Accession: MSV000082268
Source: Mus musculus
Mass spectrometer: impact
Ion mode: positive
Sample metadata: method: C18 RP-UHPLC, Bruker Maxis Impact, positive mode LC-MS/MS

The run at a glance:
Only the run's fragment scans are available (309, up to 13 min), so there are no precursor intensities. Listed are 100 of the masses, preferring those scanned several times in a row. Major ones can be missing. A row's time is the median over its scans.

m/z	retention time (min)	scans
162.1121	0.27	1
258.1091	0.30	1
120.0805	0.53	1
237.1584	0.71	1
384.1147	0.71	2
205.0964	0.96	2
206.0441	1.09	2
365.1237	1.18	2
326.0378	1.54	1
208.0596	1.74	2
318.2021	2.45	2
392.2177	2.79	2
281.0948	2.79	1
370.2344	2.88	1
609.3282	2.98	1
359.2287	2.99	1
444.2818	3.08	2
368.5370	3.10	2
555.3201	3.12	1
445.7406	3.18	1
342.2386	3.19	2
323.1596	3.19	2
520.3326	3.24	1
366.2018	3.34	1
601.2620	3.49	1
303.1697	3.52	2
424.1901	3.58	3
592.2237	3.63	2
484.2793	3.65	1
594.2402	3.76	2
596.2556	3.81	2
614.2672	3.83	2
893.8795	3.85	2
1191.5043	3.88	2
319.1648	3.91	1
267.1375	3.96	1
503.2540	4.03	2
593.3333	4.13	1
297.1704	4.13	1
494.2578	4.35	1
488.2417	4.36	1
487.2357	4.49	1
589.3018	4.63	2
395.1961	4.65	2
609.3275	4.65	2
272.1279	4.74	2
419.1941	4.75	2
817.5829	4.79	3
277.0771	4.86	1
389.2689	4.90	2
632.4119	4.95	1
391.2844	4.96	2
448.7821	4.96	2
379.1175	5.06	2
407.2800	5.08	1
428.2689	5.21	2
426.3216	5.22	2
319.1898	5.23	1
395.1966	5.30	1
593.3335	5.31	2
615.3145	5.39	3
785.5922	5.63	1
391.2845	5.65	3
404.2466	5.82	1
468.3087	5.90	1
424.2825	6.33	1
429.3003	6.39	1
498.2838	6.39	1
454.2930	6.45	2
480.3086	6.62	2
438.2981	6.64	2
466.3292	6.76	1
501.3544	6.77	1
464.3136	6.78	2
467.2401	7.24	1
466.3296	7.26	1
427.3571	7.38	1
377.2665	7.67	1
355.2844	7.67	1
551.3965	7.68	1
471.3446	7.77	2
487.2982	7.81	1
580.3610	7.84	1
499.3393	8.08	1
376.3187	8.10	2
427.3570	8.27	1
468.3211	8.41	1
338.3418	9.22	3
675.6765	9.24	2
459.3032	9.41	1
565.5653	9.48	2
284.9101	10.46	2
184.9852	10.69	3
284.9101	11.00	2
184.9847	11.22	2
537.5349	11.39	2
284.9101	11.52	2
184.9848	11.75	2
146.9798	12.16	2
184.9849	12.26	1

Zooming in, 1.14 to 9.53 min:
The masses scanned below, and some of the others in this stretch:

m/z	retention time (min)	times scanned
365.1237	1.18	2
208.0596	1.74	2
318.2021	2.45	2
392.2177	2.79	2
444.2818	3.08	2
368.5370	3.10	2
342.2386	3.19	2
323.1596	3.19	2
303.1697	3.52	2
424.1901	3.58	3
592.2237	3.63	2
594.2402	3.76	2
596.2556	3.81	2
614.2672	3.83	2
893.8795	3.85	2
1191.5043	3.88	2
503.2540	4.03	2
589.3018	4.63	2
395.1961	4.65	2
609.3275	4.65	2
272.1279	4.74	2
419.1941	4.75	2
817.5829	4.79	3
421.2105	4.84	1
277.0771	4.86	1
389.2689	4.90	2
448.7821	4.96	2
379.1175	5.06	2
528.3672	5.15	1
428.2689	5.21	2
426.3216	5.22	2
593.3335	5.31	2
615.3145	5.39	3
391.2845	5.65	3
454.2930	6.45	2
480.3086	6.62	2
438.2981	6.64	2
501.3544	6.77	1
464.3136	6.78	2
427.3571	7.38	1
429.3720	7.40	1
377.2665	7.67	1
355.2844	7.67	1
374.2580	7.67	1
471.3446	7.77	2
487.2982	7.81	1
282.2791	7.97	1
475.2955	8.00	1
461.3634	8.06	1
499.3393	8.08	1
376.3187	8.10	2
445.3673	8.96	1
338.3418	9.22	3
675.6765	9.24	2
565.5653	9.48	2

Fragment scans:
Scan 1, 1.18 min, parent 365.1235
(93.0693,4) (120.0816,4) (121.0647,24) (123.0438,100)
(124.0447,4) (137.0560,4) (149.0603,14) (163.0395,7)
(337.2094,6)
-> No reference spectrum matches. No formula scored well. Fragments with one fitting formula: 123.0438 C7H7O2+, 121.0647 C8H9O+.

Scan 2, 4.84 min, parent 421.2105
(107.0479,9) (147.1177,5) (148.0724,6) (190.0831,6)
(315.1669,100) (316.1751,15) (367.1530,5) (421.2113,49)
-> Ion C23H30N2NaO4+, likely [M+Na]+ of C23H30N2O4; structure open.
Peak assignments: m/z 107.0479 C7H7O+; m/z 148.0724 C7H11NNaO+; m/z 190.0831 C9H13NNaO2+; m/z 315.1669 C16H24N2NaO3+; m/z 316.1751 C16H25N2NaO3+•; m/z 421.2113 C23H30N2NaO4+ precursor

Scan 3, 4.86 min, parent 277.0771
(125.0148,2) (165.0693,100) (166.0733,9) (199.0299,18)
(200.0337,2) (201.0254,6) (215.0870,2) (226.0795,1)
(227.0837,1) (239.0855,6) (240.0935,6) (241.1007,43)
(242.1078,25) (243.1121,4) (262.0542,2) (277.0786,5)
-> Likely (2-Chlorophenyl)diphenylmethanol, OC(c1ccccc1)(c1ccccc1)c1ccccc1Cl (C19H15ClO, [M+H-H2O]+). Likely class: Triphenyl compounds.
Chance of each structure for C19H15ClO [M+H-H2O]+: 0.76 (2-Chlorophenyl)diphenylmethanol, OC(c1ccccc1)(c1ccccc1)c1ccccc1Cl; 0.24 none of these
Peak assignments: m/z 165.0693 C13H9+; m/z 199.0299 C13H8Cl+ (loss of C6H6); m/z 241.1007 C19H13+ (loss of HCl); m/z 242.1078 C19H14+•; m/z 277.0786 C19H14Cl+ precursor

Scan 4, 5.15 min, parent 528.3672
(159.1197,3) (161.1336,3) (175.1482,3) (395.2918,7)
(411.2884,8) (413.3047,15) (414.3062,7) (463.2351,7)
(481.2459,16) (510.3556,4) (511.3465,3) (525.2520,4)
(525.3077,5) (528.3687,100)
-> Ion formula probably C32H50NO5+.

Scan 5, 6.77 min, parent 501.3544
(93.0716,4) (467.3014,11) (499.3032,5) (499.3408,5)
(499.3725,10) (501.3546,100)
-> Ion formula probably C29H50NaO5+. A better scan would help confirm this.

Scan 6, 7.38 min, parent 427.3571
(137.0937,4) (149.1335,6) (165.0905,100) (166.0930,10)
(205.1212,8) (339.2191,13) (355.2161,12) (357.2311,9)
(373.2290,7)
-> Composition C29H47O2+; not identified further. Likely class: Prenol lipids. A better scan would help confirm this.
Chance of each structure for C29H46O2 [M+H]+: 0.42 CC(C)=CCCC(C)=CCCC(C)CCCC1(C)CCc2c(C)c(O)c(C)c(C)c2O1; 0.06 CC(C)=CCCC(C)=CCCC(C)=CCCC(C)CCc1c(C)c(O)c(C)c(C)c1O; 0.52 none of these
Peak assignments: m/z 165.0905 C10H13O2+; m/z 205.1212 C13H17O2+

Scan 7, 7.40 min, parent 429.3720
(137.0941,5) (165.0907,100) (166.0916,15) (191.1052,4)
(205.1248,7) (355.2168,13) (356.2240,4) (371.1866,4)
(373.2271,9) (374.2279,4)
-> Ion formula probably C29H49O2+. A better scan would help confirm this.
Peak assignments: m/z 165.0907 C10H13O2+; m/z 191.1052 C12H15O2+

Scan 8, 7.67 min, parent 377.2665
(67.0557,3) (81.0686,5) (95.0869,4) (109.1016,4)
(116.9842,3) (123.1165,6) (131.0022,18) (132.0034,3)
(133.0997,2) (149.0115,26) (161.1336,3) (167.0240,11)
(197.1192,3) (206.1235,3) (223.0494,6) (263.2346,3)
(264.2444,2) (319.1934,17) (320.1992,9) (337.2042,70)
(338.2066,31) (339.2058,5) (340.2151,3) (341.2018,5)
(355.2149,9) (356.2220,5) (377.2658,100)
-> Ion formula probably C21H38NaO4+. This ion alone may not settle the call. Much of the strong signal is not assigned to this ion.

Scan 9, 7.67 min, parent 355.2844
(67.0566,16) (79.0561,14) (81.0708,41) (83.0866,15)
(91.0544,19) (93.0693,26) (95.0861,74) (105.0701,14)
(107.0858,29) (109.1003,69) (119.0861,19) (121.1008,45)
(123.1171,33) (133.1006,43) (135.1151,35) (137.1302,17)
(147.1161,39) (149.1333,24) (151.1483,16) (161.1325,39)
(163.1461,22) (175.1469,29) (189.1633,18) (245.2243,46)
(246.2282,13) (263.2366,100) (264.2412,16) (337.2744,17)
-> Ion C21H39O4+, likely [M+H]+ of C21H38O4; structure open.
Peak assignments: m/z 91.0544 C7H7+; m/z 93.0693 C7H9+; m/z 95.0861 C7H11+; m/z 105.0701 C8H9+; m/z 107.0858 C8H11+; m/z 109.1003 C8H13+; m/z 119.0861 C9H11+; m/z 121.1008 C9H13+; m/z 123.1171 C9H15+; m/z 133.1006 C10H13+; m/z 147.1161 C11H15+; m/z 151.1483 C11H19+; m/z 161.1325 C12H17+; m/z 175.1469 C13H19+; m/z 189.1633 C14H21+; m/z 263.2366 C18H31O+ (loss of C3H8O3)

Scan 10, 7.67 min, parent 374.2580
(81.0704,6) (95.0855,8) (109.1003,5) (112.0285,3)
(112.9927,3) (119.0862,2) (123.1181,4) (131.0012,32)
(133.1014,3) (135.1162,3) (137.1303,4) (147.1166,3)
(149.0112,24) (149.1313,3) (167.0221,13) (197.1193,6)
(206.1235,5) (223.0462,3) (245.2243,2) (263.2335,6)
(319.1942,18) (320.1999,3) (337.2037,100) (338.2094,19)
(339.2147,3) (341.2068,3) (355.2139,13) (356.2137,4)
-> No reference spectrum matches. No formula scored well. Fragments with one fitting formula: 109.1003 C8H13+, 95.0855 C7H11+.

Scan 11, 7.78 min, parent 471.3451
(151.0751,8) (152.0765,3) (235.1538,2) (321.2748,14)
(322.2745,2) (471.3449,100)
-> Ion formula probably C28H48NaO4+. A better scan would help confirm this.
Peak assignments: m/z 151.0751 C9H11O2+; m/z 321.2748 C19H38NaO2+; m/z 471.3449 C28H48NaO4+ precursor

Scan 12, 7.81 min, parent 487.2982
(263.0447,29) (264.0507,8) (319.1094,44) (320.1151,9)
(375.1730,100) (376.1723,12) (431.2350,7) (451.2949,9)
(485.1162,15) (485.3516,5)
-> Ion formula probably C29H44O4P+. A better scan would help confirm this.

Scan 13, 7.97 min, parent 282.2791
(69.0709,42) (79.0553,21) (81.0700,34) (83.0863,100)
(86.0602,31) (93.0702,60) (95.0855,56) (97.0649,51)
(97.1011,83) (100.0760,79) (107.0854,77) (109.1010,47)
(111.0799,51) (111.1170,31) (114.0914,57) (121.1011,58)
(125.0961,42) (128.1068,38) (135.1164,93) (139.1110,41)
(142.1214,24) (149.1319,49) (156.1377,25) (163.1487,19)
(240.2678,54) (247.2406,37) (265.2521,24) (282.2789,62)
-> Tentatively the lipid FA 18:1 amide (C18H35NO, [M+H]+).
Peak assignments: m/z 81.0700 C6H9+; m/z 83.0863 C6H11+; m/z 86.0602 C4H8NO+; m/z 93.0702 C7H9+; m/z 95.0855 C7H11+; m/z 97.0649 C6H9O+; m/z 97.1011 C7H13+; m/z 100.0760 C5H10NO+; m/z 107.0854 C8H11+; m/z 109.1010 C8H13+; m/z 111.0799 C7H11O+; m/z 111.1170 C8H15+; m/z 114.0914 C6H12NO+; m/z 121.1011 C9H13+; m/z 125.0961 C8H13O+; m/z 128.1068 C7H14NO+; m/z 135.1164 C10H15+; m/z 139.1110 C9H15O+; m/z 142.1214 C8H16NO+; m/z 149.1319 C11H17+; m/z 156.1377 C9H18NO+; m/z 240.2678 C16H34N+ (loss of C2H2O); m/z 247.2406 C18H31+ (loss of H2O + NH3); m/z 265.2521 C18H33O+ (loss of NH3); m/z 282.2789 C18H36NO+ precursor

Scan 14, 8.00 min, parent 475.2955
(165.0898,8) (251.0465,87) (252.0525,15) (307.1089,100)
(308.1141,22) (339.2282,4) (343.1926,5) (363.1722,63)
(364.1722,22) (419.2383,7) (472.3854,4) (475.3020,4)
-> Ion C28H44O4P+, likely [M+H]+ of C28H43O4P; structure open. Likely class: Organic phosphoric acids and derivatives.
Peak assignments: m/z 251.0465 C12H12O4P+; m/z 307.1089 C16H20O4P+; m/z 363.1722 C20H28O4P+

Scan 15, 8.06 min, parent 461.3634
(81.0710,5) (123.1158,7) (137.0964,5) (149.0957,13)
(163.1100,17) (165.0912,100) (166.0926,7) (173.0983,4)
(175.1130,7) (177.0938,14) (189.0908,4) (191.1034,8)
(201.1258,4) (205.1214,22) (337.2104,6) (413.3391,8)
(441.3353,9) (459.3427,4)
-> Ion C29H49O4+, likely [M+H]+ of C29H48O4; structure open. Likely class: Prenol lipids.
Peak assignments: m/z 123.1158 C9H15+; m/z 137.0964 C9H13O+; m/z 149.0957 C10H13O+; m/z 165.0912 C10H13O2+; m/z 189.0908 C12H13O2+; m/z 205.1214 C13H17O2+; m/z 413.3391 C28H45O2+ (loss of CH4O2)

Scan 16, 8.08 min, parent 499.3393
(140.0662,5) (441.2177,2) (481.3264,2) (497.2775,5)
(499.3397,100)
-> Ion formula probably C29H48NaO5+. A better scan would help confirm this.

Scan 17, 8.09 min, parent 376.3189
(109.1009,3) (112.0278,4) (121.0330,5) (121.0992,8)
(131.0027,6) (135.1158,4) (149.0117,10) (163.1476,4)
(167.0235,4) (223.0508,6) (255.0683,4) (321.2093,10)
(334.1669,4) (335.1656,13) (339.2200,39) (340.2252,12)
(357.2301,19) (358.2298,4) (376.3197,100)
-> Composition C22H43NNaO2+; not identified further. This ion alone may not settle the call.

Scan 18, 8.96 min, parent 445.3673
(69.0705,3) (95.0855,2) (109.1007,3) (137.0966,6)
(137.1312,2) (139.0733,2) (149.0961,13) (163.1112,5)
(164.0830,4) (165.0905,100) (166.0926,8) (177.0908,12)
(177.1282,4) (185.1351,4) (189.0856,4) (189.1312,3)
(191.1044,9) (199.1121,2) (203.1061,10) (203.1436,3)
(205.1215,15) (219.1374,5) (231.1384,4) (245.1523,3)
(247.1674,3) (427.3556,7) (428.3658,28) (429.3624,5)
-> Ion C29H49O3+, likely [M+H]+ of C29H48O3; structure open. Likely class: Prenol lipids.
Chance of each structure for C29H48O3 [M+H]+: 0.17 Cc1c(C)c2c(c(C)c1O)CC(=O)C(C)(CCCC(C)CCCC(C)CCCC(C)C)O2; 0.06 Cc1c(C)c2c(c(C)c1O)CCC(C)(CCCC(C)CCCC(C)CCCC1(C)CO1)O2 (in silico); 0.77 none of these
Peak assignments: m/z 137.0966 C9H13O+; m/z 149.0961 C10H13O+; m/z 163.1112 C11H15O+; m/z 165.0905 C10H13O2+; m/z 177.0908 C11H13O2+; m/z 203.1061 C13H15O2+; m/z 205.1215 C13H17O2+; m/z 219.1374 C14H19O2+; m/z 427.3556 C29H47O2+ (loss of H2O)

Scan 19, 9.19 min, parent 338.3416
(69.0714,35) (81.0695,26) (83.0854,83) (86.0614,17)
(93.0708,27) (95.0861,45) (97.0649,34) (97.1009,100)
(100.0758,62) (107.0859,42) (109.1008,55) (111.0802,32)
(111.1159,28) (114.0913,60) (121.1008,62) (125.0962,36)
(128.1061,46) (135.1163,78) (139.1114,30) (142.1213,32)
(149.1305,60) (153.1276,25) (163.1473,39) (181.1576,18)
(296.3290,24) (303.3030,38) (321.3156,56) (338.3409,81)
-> Ion C22H44NO+, likely [M+H]+ of C22H43NO; structure open. Likely class: Fatty Acyls.
Peak assignments: m/z 81.0695 C6H9+; m/z 83.0854 C6H11+; m/z 95.0861 C7H11+; m/z 97.0649 C6H9O+; m/z 97.1009 C7H13+; m/z 100.0758 C5H10NO+; m/z 107.0859 C8H11+; m/z 109.1008 C8H13+; m/z 111.0802 C7H11O+; m/z 111.1159 C8H15+; m/z 114.0913 C6H12NO+; m/z 121.1008 C9H13+; m/z 125.0962 C8H13O+; m/z 128.1061 C7H14NO+; m/z 135.1163 C10H15+; m/z 139.1114 C9H15O+; m/z 142.1213 C8H16NO+; m/z 153.1276 C10H17O+; m/z 163.1473 C12H19+; m/z 181.1576 C12H21O+; m/z 303.3030 C22H39+ (loss of H2O + NH3); m/z 321.3156 C22H41O+ (loss of NH3); m/z 338.3409 C22H44NO+ precursor

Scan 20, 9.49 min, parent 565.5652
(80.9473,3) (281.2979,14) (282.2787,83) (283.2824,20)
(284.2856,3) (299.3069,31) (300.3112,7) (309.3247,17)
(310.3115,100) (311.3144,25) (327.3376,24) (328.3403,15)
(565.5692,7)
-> Ion formula probably C36H73N2O2+. This spectrum alone may not be enough to confirm it.

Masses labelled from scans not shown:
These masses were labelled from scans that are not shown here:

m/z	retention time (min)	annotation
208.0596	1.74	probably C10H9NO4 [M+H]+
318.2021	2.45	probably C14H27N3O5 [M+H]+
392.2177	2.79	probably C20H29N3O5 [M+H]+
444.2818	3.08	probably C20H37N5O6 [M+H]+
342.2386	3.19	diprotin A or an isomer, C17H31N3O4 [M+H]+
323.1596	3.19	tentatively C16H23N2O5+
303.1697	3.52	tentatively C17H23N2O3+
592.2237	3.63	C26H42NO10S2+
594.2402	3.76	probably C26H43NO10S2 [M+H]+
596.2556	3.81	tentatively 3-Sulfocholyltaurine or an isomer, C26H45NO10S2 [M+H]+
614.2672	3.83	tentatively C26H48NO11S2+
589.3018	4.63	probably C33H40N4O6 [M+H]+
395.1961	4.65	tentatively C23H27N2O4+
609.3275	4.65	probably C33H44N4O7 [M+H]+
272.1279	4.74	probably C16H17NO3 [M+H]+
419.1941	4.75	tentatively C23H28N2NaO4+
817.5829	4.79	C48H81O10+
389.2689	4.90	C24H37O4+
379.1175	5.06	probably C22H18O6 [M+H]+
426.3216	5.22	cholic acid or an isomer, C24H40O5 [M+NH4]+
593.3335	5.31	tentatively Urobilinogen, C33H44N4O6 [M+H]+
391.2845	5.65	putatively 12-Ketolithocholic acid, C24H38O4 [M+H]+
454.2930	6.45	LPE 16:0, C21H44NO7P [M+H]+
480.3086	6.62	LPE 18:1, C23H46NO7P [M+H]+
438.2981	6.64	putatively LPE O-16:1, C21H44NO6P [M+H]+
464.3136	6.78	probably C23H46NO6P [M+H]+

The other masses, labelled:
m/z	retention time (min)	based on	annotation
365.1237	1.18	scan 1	unassigned
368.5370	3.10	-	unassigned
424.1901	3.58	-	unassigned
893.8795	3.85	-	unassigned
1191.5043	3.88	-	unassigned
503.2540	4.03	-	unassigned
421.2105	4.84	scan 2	probably C23H30N2O4 [M+Na]+
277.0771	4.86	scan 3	likely (2-Chlorophenyl)diphenylmethanol, C19H15ClO [M+H-H2O]+
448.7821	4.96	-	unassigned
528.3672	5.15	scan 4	tentatively C32H50NO5+
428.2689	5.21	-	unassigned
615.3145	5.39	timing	probably [M+Na]+ of the molecule that gives 593.3335 (tentatively Urobilinogen)
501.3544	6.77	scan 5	tentatively C29H50NaO5+
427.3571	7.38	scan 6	probably C29H47O2+
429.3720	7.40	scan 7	tentatively C29H49O2+
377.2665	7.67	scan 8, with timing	probably [M+Na]+ of the molecule that gives 355.2844 (C21H38O4)
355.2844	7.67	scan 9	probably C21H38O4 [M+H]+
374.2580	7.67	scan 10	unassigned
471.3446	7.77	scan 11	tentatively C28H48NaO4+
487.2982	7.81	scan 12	tentatively C29H44O4P+
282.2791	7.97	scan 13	tentatively FA 18:1 amide, C18H35NO [M+H]+, usually a lab contaminant
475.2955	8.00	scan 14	probably C28H43O4P [M+H]+
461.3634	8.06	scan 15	probably C29H48O4 [M+H]+
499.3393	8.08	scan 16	tentatively C29H48NaO5+
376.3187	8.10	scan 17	probably C22H43NNaO2+
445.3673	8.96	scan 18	probably C29H48O3 [M+H]+
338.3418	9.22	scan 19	probably C22H43NO [M+H]+
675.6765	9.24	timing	probably [2M+H]+ of the molecule that gives 338.3418 (C22H43NO)
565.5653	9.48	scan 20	tentatively C36H73N2O2+

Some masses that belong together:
- At 5.31 min, 2 masses probably come from one molecule, tentatively Urobilinogen (C33H44N4O6): 593.3335 [M+H]+ and 615.3145 [M+Na]+.
- At 7.67 min, 2 masses probably come from one molecule, C21H38O4: 355.2844 [M+H]+ and 377.2665 [M+Na]+.
- At 9.22 min, 2 masses probably come from one molecule, C22H43NO: 338.3418 [M+H]+ and 675.6765 [2M+H]+.